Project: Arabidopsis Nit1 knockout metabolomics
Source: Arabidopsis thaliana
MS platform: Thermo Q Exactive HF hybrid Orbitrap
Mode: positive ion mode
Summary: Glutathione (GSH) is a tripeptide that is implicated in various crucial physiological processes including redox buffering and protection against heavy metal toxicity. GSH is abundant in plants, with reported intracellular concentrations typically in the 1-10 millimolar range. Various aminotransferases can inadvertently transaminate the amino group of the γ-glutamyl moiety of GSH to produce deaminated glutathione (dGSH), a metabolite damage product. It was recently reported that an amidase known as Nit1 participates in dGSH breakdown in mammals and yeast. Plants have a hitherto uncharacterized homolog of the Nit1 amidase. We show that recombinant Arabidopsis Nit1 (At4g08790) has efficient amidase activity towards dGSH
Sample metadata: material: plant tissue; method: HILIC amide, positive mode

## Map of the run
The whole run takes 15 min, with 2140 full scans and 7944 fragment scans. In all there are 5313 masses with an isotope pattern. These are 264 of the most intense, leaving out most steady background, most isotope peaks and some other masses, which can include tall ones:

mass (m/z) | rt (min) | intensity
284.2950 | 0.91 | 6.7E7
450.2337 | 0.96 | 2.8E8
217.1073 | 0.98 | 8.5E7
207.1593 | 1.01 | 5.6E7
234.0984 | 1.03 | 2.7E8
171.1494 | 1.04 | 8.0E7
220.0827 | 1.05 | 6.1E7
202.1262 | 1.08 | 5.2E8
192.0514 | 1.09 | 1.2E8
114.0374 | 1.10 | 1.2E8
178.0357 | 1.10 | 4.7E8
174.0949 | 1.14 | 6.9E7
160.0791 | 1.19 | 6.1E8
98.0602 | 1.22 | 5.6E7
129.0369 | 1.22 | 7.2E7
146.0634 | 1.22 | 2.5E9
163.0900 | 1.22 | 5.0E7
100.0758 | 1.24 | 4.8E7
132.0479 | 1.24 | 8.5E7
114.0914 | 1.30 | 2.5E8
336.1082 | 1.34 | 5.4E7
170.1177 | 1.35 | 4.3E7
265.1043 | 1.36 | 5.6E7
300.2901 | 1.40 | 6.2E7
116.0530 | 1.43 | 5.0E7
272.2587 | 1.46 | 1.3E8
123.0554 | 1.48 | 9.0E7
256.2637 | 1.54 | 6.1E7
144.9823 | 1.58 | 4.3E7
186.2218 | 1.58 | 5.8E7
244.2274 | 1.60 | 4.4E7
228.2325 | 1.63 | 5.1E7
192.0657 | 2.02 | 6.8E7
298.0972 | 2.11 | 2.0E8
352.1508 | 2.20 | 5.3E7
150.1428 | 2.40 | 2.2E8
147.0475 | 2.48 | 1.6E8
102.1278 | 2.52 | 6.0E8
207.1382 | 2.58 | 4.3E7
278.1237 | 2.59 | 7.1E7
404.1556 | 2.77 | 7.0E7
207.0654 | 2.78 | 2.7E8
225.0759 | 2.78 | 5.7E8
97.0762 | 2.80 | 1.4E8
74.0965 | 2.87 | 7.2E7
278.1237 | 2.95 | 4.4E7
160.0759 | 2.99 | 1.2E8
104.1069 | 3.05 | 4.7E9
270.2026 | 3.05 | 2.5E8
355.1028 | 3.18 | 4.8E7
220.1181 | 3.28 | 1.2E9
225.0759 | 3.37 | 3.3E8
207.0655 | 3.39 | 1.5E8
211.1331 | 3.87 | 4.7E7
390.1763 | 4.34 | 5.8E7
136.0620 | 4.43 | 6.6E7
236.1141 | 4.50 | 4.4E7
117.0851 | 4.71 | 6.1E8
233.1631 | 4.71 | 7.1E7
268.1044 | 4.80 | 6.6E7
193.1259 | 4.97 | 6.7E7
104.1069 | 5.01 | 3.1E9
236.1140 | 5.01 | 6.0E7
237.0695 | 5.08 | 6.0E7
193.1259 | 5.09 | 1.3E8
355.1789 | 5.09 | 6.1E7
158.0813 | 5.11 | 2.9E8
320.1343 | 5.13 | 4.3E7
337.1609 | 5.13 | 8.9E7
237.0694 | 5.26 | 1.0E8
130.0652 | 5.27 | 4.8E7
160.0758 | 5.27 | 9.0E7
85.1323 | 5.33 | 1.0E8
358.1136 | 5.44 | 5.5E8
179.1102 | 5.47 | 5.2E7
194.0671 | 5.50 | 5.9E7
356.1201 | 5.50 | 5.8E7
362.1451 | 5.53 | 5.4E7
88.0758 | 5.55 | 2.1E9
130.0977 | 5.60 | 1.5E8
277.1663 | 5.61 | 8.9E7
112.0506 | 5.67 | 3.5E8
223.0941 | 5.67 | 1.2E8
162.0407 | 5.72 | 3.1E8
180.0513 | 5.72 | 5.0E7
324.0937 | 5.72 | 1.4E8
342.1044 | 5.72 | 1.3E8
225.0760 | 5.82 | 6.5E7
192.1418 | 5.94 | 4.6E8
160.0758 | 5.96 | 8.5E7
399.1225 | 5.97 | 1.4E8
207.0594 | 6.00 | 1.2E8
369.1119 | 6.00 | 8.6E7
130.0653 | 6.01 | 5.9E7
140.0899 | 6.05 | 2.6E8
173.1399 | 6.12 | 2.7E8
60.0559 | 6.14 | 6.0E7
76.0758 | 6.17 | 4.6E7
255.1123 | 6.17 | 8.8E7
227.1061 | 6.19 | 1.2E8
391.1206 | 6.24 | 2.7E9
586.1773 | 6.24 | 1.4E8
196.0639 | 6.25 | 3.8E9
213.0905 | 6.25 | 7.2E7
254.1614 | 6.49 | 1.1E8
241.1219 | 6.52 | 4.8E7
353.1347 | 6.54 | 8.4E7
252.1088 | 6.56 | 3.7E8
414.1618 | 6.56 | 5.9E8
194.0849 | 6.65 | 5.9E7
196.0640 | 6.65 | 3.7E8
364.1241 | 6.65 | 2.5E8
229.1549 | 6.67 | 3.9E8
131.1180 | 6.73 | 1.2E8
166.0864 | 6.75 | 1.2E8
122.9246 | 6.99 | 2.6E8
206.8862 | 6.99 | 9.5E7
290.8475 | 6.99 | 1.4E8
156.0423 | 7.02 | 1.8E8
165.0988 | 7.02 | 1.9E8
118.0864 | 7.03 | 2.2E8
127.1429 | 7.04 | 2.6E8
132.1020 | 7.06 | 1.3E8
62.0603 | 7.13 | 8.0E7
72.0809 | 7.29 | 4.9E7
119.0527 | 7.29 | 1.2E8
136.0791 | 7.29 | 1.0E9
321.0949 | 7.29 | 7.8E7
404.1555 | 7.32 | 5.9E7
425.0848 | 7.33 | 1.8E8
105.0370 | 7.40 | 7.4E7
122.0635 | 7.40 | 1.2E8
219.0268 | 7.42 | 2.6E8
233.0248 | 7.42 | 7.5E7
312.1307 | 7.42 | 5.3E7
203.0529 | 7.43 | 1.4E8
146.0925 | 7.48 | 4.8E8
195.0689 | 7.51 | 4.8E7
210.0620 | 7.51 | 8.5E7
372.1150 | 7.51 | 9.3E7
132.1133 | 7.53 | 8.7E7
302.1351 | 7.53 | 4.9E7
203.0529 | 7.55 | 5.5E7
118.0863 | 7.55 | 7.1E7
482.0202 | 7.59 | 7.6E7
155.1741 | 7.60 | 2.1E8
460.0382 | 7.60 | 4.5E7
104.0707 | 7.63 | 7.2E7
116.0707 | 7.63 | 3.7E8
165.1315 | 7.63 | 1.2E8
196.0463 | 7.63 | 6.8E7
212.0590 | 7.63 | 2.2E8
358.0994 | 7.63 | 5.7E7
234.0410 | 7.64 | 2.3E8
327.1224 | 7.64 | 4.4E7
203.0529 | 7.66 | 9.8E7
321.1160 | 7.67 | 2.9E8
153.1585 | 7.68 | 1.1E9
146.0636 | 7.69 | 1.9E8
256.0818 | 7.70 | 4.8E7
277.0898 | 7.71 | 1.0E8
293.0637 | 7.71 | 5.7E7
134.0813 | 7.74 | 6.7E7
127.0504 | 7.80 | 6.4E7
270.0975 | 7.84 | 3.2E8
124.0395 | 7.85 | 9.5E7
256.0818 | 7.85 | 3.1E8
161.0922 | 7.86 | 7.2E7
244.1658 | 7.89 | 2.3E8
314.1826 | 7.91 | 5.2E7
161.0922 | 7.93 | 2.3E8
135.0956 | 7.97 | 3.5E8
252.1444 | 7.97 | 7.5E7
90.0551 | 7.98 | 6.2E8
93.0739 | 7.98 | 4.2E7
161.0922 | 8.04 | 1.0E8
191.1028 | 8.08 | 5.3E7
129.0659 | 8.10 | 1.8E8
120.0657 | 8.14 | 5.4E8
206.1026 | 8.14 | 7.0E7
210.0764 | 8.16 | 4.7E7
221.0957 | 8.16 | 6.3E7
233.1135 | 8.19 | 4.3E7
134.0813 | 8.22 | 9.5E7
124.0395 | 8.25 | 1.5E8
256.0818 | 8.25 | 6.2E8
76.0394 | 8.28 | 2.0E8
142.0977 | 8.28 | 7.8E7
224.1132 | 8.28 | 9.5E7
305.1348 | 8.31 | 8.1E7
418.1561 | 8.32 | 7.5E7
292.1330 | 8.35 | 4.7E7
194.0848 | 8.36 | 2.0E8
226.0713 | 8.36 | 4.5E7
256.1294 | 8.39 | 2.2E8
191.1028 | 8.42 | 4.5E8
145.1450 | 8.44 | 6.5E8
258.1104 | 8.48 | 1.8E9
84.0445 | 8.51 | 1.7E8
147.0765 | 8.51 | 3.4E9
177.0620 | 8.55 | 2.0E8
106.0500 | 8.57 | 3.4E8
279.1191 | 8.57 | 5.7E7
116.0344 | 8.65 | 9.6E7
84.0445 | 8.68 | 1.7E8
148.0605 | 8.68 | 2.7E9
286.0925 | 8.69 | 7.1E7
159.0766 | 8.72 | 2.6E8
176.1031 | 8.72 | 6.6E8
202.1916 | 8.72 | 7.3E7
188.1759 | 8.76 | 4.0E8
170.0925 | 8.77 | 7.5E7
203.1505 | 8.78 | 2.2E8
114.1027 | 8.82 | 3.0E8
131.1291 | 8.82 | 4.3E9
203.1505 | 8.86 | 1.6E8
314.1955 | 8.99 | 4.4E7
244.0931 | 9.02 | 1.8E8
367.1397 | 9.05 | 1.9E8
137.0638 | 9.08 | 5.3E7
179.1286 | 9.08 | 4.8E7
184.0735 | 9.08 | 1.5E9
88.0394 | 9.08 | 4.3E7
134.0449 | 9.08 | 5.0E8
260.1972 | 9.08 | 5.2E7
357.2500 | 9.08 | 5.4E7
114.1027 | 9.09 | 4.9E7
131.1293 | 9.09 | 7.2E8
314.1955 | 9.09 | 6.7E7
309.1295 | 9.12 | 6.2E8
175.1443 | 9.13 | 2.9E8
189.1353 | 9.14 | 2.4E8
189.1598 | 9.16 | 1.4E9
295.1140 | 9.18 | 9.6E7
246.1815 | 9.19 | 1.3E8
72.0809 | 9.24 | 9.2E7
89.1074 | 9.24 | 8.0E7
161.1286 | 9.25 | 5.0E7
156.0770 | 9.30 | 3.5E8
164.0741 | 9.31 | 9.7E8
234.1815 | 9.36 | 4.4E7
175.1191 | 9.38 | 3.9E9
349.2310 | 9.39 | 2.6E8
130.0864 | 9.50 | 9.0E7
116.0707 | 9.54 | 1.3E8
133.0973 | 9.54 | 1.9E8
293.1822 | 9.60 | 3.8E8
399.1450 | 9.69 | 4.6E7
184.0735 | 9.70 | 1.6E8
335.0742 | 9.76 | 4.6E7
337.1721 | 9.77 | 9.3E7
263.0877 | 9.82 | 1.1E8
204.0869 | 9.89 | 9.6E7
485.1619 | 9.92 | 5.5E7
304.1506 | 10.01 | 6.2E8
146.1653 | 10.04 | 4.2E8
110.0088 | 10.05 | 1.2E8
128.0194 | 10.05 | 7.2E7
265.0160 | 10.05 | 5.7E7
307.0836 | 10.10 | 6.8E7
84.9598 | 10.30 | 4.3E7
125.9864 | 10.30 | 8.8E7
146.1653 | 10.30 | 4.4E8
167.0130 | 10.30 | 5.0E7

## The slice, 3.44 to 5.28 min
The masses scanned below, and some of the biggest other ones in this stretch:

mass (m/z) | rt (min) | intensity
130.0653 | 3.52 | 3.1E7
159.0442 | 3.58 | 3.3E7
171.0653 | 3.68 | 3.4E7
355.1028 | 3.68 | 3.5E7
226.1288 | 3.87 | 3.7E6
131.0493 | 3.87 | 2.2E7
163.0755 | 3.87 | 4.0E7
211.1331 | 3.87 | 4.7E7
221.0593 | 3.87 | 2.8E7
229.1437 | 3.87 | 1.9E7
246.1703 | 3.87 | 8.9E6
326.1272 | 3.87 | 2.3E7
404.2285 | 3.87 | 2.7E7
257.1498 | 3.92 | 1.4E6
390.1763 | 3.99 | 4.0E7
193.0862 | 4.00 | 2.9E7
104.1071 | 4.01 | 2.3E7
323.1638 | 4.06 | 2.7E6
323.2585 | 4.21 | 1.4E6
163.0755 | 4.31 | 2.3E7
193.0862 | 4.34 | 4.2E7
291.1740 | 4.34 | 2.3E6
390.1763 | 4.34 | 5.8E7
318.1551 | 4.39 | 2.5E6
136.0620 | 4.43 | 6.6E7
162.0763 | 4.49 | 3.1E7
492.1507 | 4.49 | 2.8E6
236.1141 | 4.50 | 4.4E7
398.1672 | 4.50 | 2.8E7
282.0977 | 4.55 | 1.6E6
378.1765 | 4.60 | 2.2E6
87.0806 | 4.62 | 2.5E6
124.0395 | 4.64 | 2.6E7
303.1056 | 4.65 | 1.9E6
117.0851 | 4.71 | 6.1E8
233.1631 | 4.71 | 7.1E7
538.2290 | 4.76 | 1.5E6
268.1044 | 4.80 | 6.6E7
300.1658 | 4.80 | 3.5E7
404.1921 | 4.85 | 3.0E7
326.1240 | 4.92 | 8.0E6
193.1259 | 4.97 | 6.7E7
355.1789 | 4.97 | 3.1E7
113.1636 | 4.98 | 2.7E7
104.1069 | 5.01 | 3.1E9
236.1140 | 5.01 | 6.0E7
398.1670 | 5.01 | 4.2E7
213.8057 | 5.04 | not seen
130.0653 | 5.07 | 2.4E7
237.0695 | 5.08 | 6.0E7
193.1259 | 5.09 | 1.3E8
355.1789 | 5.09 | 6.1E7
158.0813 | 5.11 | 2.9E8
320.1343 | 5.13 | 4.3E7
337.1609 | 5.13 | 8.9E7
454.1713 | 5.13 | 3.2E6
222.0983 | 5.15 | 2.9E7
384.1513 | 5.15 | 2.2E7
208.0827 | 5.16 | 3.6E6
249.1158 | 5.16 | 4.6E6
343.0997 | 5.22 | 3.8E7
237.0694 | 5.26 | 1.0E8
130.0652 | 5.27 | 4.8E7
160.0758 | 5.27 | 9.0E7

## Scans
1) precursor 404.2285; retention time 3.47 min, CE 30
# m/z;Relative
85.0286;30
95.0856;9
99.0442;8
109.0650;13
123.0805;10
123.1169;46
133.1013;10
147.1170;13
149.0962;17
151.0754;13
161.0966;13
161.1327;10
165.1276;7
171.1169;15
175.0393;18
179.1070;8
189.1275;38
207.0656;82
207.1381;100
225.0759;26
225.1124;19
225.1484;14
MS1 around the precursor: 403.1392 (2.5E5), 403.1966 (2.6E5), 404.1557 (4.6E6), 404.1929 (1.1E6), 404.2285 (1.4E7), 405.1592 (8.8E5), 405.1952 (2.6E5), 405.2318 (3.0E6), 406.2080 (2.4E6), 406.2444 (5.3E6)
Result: Ion C19H34NO8+, likely [M+NH4]+ of C19H30O8; structure open.
Annotated peaks:
85.0286 C4H5O2+
95.0856 C7H11+
99.0442 C5H7O2+
109.0650 C7H9O+
123.0805 C8H11O+
123.1169 C9H15+
133.1013 C10H13+
147.1170 C11H15+
149.0962 C10H13O+
151.0754 C9H11O2+
161.0966 C11H13O+
161.1327 C12H17+
165.1276 C11H17O+
171.1169 C13H15+
175.0393 C10H7O3+
179.1070 C11H15O2+
189.1275 C13H17O+
207.0656 C11H11O4+
207.1381 C13H19O2+
225.1124 C12H17O4+
225.1484 C13H21O3+

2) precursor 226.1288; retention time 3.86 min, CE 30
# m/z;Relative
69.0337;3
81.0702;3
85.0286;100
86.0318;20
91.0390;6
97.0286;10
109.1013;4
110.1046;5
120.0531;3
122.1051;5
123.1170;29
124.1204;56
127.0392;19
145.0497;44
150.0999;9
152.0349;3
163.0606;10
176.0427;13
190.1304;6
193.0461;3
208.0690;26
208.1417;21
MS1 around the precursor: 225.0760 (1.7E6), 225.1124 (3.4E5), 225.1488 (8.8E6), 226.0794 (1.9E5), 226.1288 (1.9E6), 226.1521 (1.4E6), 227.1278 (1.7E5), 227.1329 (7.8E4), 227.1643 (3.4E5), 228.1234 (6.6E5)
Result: Tentatively Eleutheroside C, CCOC1OC(CO)C(O)C(O)C1O or a related isomer (C8H16O6, [M+NH4]+). Likely class: Organooxygen compounds. A better scan would help confirm this.
Annotated peaks:
85.0286 C4H5O2+
91.0390 C3H7O3+
97.0286 C5H5O2+
127.0392 C6H7O3+
145.0497 C6H9O4+
163.0606 C6H11O5+

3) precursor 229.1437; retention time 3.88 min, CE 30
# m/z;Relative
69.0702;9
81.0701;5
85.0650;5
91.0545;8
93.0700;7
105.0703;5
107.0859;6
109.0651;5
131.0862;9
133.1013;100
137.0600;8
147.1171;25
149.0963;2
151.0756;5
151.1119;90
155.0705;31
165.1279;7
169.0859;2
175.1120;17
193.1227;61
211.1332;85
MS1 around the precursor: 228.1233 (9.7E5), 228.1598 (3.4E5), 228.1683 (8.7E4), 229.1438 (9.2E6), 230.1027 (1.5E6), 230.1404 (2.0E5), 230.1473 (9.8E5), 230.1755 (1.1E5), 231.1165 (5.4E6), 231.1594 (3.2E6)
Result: The ion is C12H21O4+.
Annotated peaks:
69.0702 C5H9+
81.0701 C6H9+
85.0650 C5H9O+
91.0545 C7H7+
93.0700 C7H9+
105.0703 C8H9+
107.0859 C8H11+
109.0651 C7H9O+
131.0862 C10H11+
133.1013 C10H13+
147.1171 C11H15+
151.0756 C9H11O2+
151.1119 C10H15O+ (C2H6O3 lost)
155.0705 C8H11O3+ (C4H10O lost)
165.1279 C11H17O+ (CH2O2 + H2O lost)
175.1120 C12H15O+ (3 H2O lost)
193.1227 C12H17O2+ (2 H2O lost)
211.1332 C12H19O3+ (H2O lost)

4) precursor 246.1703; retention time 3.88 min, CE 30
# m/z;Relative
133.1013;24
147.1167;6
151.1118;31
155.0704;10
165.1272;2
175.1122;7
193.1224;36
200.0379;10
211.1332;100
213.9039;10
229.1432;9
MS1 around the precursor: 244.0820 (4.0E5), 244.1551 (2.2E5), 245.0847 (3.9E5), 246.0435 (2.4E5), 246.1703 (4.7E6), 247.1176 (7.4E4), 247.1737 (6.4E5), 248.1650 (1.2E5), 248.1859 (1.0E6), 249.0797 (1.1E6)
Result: Comes out with scan 3, and together they fit one molecule, C12H20O4, as [M+H]+ there and [M+NH4]+ here. The ion is then C12H24NO4+.
Annotated peaks:
133.1013 C10H13+
147.1167 C11H15+
151.1118 C10H15O+
175.1122 C12H15O+
193.1224 C12H17O2+ (2 H2O + NH3 lost)
211.1332 C12H19O3+ (H2O + NH3 lost)
229.1432 C12H21O4+ (NH3 lost)

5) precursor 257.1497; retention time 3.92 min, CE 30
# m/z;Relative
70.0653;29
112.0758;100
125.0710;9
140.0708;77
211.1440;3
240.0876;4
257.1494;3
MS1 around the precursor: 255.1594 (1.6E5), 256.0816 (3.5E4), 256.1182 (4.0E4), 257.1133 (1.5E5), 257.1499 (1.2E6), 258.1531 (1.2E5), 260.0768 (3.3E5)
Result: The ion is C12H21N2O4+. Likely class: Carboxylic acids and derivatives.
Annotated peaks:
70.0653 C4H8N+
112.0758 C6H10NO+
125.0710 C6H9N2O+
140.0708 C7H10NO2+
257.1494 precursor

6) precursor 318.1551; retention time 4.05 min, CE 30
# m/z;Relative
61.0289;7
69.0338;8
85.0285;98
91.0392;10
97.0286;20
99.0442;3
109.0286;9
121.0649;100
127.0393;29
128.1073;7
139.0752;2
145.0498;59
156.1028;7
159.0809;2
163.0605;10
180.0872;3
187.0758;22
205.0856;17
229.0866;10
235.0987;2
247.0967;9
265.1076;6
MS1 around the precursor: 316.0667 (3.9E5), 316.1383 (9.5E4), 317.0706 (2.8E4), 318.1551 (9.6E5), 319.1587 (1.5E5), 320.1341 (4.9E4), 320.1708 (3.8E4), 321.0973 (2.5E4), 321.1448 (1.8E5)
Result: The ion is C14H24NO7+. Likely class: Organooxygen compounds.
Annotated peaks:
61.0289 C2H5O2+
69.0338 C4H5O+
85.0285 C4H5O2+
91.0392 C3H7O3+
97.0286 C5H5O2+
109.0286 C6H5O2+
121.0649 C8H9O+
127.0393 C6H7O3+
145.0498 C6H9O4+
156.1028 C8H14NO2+
163.0605 C6H11O5+
187.0758 C12H11O2+
205.0856 C12H13O3+
229.0866 C14H13O3+
247.0967 C14H15O4+
265.1076 C14H17O5+ (2 H2O + NH3 lost)

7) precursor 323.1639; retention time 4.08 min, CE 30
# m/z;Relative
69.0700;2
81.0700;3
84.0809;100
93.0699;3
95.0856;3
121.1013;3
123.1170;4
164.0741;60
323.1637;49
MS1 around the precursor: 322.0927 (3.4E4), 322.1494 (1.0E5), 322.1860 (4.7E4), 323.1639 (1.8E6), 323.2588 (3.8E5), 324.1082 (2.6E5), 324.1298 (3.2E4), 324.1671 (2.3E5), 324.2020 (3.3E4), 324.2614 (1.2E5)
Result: Formula only (level 4): C13H26N2O5S, [M+H]+.
Annotated peaks:
84.0809 C5H10N+
164.0741 C6H14NO2S+
323.1637 precursor

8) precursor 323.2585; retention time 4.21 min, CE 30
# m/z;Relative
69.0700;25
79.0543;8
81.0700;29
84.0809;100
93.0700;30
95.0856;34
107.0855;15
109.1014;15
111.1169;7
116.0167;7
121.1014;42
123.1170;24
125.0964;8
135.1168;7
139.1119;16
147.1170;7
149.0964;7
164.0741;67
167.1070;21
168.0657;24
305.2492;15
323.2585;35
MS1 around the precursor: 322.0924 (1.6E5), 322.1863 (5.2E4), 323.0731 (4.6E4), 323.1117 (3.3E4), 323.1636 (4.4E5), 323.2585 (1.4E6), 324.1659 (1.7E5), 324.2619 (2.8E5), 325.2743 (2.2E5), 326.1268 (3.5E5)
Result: Fragments with one fitting formula: 167.1070 C10H15O2+, 149.0964 C10H13O+, 147.1170 C11H15+, 139.1119 C9H15O+, 135.1168 C10H15+, 125.0964 C8H13O+, 123.1170 C9H15+, 121.1014 C9H13+, 111.1169 C8H15+, 109.1014 C8H13+, 107.0855 C8H11+, 95.0856 C7H11+, 93.0700 C7H9+, 84.0809 C5H10N+, 81.0700 C6H9+, 79.0543 C6H7+, 69.0700 C5H9+. Formula: undetermined. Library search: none.

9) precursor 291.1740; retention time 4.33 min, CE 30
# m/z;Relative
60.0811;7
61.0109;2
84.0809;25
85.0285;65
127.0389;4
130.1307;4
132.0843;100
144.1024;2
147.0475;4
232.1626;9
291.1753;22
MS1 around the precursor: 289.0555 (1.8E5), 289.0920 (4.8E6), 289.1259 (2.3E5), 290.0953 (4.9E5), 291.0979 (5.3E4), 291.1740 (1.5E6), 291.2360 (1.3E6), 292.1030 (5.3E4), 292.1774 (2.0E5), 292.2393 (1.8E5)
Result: Ion C13H27N2O3S+, likely [M+H]+ of C13H26N2O3S; structure open. Likely class: Carboxylic acids and derivatives.
Annotated peaks:
60.0811 C3H10N+
84.0809 C5H10N+
85.0285 C4H5O2+
132.0843 C6H14NS+
147.0475 C6H11O2S+
291.1753 precursor

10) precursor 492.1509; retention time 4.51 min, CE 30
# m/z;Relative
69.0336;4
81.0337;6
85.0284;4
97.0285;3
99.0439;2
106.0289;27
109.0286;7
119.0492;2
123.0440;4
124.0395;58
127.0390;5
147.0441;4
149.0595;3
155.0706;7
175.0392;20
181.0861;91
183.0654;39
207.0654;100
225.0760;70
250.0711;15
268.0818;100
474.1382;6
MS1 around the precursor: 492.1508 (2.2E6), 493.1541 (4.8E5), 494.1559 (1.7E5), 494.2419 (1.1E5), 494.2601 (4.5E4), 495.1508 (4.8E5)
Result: The ion is C23H26NO11+.
Annotated peaks:
81.0337 C5H5O+
106.0289 C6H4NO+
109.0286 C6H5O2+
124.0395 C6H6NO2+
127.0390 C6H7O3+
155.0706 C8H11O3+
175.0392 C10H7O3+
181.0861 C10H13O3+
183.0654 C9H11O4+
207.0654 C11H11O4+
225.0760 C11H13O5+
250.0711 C12H12NO5+
268.0818 C12H14NO6+

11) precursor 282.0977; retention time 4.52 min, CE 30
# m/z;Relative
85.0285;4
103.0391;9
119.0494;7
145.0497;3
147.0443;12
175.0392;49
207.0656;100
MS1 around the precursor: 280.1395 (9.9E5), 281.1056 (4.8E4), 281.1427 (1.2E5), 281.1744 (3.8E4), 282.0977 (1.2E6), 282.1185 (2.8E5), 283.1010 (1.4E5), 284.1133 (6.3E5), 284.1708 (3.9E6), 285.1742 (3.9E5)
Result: The ion is C13H16NO6+.
Annotated peaks:
85.0285 C4H5O2+
103.0391 C4H7O3+
119.0494 C8H7O+
147.0443 C9H7O2+
175.0392 C10H7O3+
207.0656 C11H11O4+ (C2H5NO2 lost)

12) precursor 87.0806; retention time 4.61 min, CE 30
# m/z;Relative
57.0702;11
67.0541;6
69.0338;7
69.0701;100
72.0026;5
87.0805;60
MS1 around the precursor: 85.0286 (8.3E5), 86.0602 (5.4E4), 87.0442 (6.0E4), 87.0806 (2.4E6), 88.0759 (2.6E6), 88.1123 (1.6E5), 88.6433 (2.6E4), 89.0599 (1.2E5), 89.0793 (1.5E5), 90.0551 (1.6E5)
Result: The ion is C5H11O+.
Annotated peaks:
57.0702 C4H9+ (CH2O lost)
69.0701 C5H9+ (H2O lost)
87.0805 precursor

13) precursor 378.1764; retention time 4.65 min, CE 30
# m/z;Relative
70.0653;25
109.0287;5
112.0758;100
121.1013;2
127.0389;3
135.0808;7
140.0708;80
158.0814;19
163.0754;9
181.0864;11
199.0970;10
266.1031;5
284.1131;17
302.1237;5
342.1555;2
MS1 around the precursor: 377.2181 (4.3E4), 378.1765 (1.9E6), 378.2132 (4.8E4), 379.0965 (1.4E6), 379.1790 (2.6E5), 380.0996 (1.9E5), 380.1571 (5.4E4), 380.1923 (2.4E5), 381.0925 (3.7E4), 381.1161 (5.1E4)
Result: The ion is C16H28NO9+. Likely class: Carboxylic acids and derivatives.
Annotated peaks:
70.0653 C4H8N+
109.0287 C6H5O2+
112.0758 C6H10NO+
135.0808 C9H11O+
140.0708 C7H10NO2+
158.0814 C7H12NO3+
163.0754 C10H11O2+
181.0864 C10H13O3+
199.0970 C10H15O4+
266.1031 C13H16NO5+
284.1131 C13H18NO6+
302.1237 C13H20NO7+ (C3H8O2 lost)

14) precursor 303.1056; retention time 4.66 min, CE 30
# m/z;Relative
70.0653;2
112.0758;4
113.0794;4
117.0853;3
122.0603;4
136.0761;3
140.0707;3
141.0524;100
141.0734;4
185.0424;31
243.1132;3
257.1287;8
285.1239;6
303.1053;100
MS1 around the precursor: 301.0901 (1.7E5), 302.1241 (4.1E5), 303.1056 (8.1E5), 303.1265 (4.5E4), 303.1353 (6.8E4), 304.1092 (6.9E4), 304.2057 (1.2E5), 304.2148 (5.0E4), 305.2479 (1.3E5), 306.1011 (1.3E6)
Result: Ion C11H20NaO8+, likely [M+Na]+ of C11H20O8; structure open.
Annotated peaks:
141.0524 C5H10NaO3+
185.0424 C6H10NaO5+
303.1053 precursor

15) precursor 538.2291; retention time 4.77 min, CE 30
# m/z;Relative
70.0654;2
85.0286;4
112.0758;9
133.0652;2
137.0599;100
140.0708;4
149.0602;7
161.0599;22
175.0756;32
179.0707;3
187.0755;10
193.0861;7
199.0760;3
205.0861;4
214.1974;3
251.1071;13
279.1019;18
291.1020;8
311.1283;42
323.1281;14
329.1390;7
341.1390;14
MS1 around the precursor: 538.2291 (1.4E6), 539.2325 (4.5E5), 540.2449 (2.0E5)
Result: The ion is C26H36NO11+. Likely class: 2-arylbenzofuran flavonoids.
Annotated peaks:
137.0599 C8H9O2+
149.0602 C9H9O2+
161.0599 C10H9O2+
175.0756 C11H11O2+
187.0755 C12H11O2+
193.0861 C11H13O3+
205.0861 C12H13O3+
251.1071 C17H15O2+
279.1019 C18H15O3+
291.1020 C19H15O3+
311.1283 C19H19O4+
329.1390 C19H21O5+
341.1390 C20H21O5+

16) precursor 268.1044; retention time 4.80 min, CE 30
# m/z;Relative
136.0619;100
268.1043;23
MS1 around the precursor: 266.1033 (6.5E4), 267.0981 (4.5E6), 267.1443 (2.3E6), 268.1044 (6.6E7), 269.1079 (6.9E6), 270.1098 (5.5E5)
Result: Adenosine, Nc1ncnc2c1ncn2C1OC(CO)C(O)C1O; C10H13N5O4, [M+H]+. No standard was run. Likely class: Purine nucleosides.
Possible structures for C10H13N5O4 [M+H]+ (probability):
0.90 Adenosine, Nc1ncnc2c1ncn2C1OC(CO)C(O)C1O
0.10 not listed
Annotated peaks:
136.0619 C5H6N5+ protonated adenine
268.1043 precursor

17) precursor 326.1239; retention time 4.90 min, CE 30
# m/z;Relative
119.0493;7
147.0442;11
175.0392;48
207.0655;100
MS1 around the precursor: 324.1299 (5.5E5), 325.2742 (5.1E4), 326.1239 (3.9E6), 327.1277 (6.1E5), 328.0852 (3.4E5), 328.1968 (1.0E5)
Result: The ion is C15H20NO7+.
Annotated peaks:
119.0493 C8H7O+
147.0442 C9H7O2+
175.0392 C10H7O3+
207.0655 C11H11O4+

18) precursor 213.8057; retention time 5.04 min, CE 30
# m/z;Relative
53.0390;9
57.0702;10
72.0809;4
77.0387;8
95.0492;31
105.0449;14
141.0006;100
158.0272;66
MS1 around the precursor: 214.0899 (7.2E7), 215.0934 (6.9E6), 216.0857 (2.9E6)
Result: Formula: undetermined. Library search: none.

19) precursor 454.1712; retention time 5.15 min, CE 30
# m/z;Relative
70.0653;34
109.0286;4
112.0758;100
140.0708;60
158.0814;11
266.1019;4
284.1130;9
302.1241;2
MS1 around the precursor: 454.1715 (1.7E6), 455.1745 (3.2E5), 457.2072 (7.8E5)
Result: The ion is C21H28NO10+. Likely class: Carboxylic acids and derivatives.
Annotated peaks:
70.0653 C4H8N+
109.0286 C6H5O2+
112.0758 C6H10NO+
140.0708 C7H10NO2+
158.0814 C7H12NO3+
266.1019 C13H16NO5+
284.1130 C13H18NO6+

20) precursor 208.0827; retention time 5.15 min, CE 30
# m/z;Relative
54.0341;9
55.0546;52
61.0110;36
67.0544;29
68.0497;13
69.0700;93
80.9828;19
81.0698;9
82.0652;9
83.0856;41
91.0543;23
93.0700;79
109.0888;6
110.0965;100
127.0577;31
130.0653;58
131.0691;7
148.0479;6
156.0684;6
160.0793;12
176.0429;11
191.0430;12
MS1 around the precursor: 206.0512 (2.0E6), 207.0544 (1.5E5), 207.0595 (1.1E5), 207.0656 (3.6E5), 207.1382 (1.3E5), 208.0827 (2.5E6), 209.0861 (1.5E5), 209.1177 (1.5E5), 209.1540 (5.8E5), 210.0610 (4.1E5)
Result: Ion C8H18NOS2+, likely [M+H]+ of C8H17NOS2; structure open.
Possible structures for C8H17NOS2 [M+H]+ (probability):
0.07 N-hydroxy-7-methylsulfanylheptanethioamide, CSCCCCCCC(S)=NO (in silico)
0.05 CSCCCCCCC(=N)SO (in silico)
0.88 not listed
Annotated peaks:
54.0341 C3H4N+
55.0546 C4H7+
61.0110 C2H5S+
67.0544 C5H7+
68.0497 C4H6N+
69.0700 C5H9+
80.9828 CH5S2+
81.0698 C6H9+
82.0652 C5H8N+
83.0856 C6H11+
91.0543 C7H7+
93.0700 C7H9+
110.0965 C7H12N+
127.0577 C7H11S+
160.0793 C7H14NOS+ (CH4S lost)

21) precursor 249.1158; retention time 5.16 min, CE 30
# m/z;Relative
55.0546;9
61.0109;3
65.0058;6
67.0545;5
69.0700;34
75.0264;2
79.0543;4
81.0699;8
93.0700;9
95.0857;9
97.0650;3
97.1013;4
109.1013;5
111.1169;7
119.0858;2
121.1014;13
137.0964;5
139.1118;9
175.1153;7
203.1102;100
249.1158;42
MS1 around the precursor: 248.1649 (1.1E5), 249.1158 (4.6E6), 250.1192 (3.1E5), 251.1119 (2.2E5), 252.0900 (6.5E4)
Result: Ion C11H21O4S+, likely [M+H]+ of C11H20O4S; structure open.
Annotated peaks:
55.0546 C4H7+
65.0058 CH5OS+
67.0545 C5H7+
69.0700 C5H9+
81.0699 C6H9+
93.0700 C7H9+
95.0857 C7H11+
97.1013 C7H13+
109.1013 C8H13+
111.1169 C8H15+
121.1014 C9H13+
137.0964 C9H13O+
139.1118 C9H15O+
175.1153 C9H19OS+ (C2H2O3 lost)
203.1102 C10H19O2S+ (CH2O2 lost)
249.1158 precursor

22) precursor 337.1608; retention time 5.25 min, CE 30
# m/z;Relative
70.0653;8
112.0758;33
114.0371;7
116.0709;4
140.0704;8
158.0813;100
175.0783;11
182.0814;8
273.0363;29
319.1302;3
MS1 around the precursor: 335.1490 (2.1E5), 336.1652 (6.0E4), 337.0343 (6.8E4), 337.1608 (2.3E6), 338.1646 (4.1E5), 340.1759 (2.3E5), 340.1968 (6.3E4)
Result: Ion C13H25N2O8+, likely [M+NH4]+ of C13H21NO8; structure open. Likely class: Carboxylic acids and derivatives.
Possible structures for C13H21NO8 [M+NH4]+ (probability):
0.16 CC(=O)N1CCCC1C(=O)OC1OC(CO)C(O)C(O)C1O (in silico)
0.84 not listed
Annotated peaks:
70.0653 C4H8N+
112.0758 C6H10NO+
116.0709 C5H10NO2+
140.0704 C7H10NO2+
158.0813 C7H12NO3+
182.0814 C9H12NO3+

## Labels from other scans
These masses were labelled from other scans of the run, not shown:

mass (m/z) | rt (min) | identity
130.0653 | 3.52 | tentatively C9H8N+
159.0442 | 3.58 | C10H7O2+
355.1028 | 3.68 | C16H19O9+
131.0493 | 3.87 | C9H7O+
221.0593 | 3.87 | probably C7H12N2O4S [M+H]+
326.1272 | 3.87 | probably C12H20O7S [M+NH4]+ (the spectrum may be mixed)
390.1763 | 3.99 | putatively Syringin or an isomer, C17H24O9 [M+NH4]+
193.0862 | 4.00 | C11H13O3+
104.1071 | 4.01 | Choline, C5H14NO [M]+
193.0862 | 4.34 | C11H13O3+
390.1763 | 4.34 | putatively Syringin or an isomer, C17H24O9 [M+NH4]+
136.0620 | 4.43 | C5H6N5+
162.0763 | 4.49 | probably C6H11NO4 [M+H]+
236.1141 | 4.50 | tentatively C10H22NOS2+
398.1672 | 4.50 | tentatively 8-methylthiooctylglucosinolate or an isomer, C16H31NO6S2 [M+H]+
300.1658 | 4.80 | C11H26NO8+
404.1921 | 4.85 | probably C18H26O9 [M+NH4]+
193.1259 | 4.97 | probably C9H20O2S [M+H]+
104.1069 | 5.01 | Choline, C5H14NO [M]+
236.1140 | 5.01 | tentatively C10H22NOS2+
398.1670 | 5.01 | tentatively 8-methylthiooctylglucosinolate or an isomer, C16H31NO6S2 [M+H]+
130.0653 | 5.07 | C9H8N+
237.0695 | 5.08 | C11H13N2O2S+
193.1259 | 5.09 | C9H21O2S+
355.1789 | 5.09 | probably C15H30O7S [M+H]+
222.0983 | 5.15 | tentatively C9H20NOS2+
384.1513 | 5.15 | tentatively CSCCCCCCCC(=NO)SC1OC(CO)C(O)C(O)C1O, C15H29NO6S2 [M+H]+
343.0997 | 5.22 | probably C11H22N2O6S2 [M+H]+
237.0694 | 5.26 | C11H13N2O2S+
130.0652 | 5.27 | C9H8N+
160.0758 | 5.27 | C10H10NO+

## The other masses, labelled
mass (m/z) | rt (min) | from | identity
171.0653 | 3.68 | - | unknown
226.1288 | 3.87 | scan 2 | tentatively Eleutheroside C or an isomer, C8H16O6 [M+NH4]+
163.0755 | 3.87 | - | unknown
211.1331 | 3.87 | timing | probably [M+H-H2O]+ of the molecule that gives 229.1437 (C12H20O4)
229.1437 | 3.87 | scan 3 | C12H21O4+, which with 246.1703 and 211.1331 fits [M+H]+ of C12H20O4
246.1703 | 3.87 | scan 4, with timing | probably [M+NH4]+ of the molecule that gives 229.1437 (C12H20O4)
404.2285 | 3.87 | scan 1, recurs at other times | probably C19H30O8 [M+NH4]+ (perhaps background, or a peak's tail)
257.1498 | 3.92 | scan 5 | C12H21N2O4+
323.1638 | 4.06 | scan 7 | probably C13H26N2O5S [M+H]+
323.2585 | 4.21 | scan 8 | unknown
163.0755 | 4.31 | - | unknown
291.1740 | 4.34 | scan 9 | probably C13H26N2O3S [M+H]+
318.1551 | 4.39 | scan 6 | C14H24NO7+
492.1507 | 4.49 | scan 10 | C23H26NO11+
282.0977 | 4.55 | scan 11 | C13H16NO6+
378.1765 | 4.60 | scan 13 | C16H28NO9+
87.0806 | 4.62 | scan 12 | C5H11O+
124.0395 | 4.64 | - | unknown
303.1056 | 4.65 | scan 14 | probably C11H20O8 [M+Na]+
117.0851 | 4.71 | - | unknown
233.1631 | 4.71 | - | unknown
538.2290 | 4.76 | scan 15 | C26H36NO11+
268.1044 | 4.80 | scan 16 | Adenosine, C10H13N5O4 [M+H]+
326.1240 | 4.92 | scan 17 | C15H20NO7+
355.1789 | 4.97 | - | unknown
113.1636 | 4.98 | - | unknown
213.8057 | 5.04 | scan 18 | unknown
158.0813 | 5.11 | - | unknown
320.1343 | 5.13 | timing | probably [M+H]+ of the molecule that gives 337.1609 (C13H21NO8)
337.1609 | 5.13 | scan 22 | probably C13H21NO8 [M+NH4]+
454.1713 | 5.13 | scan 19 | C21H28NO10+
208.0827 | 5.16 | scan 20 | probably C8H17NOS2 [M+H]+
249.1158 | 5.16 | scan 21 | probably C11H20O4S [M+H]+

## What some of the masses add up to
- At 3.87 min, 3 masses probably come from one molecule, C12H20O4: 229.1437 [M+H]+, 246.1703 [M+NH4]+ and 211.1331 [M+H-H2O]+.
- At 5.13 min, 2 masses probably come from one molecule, C13H21NO8: 337.1609 [M+NH4]+ and 320.1343 [M+H]+.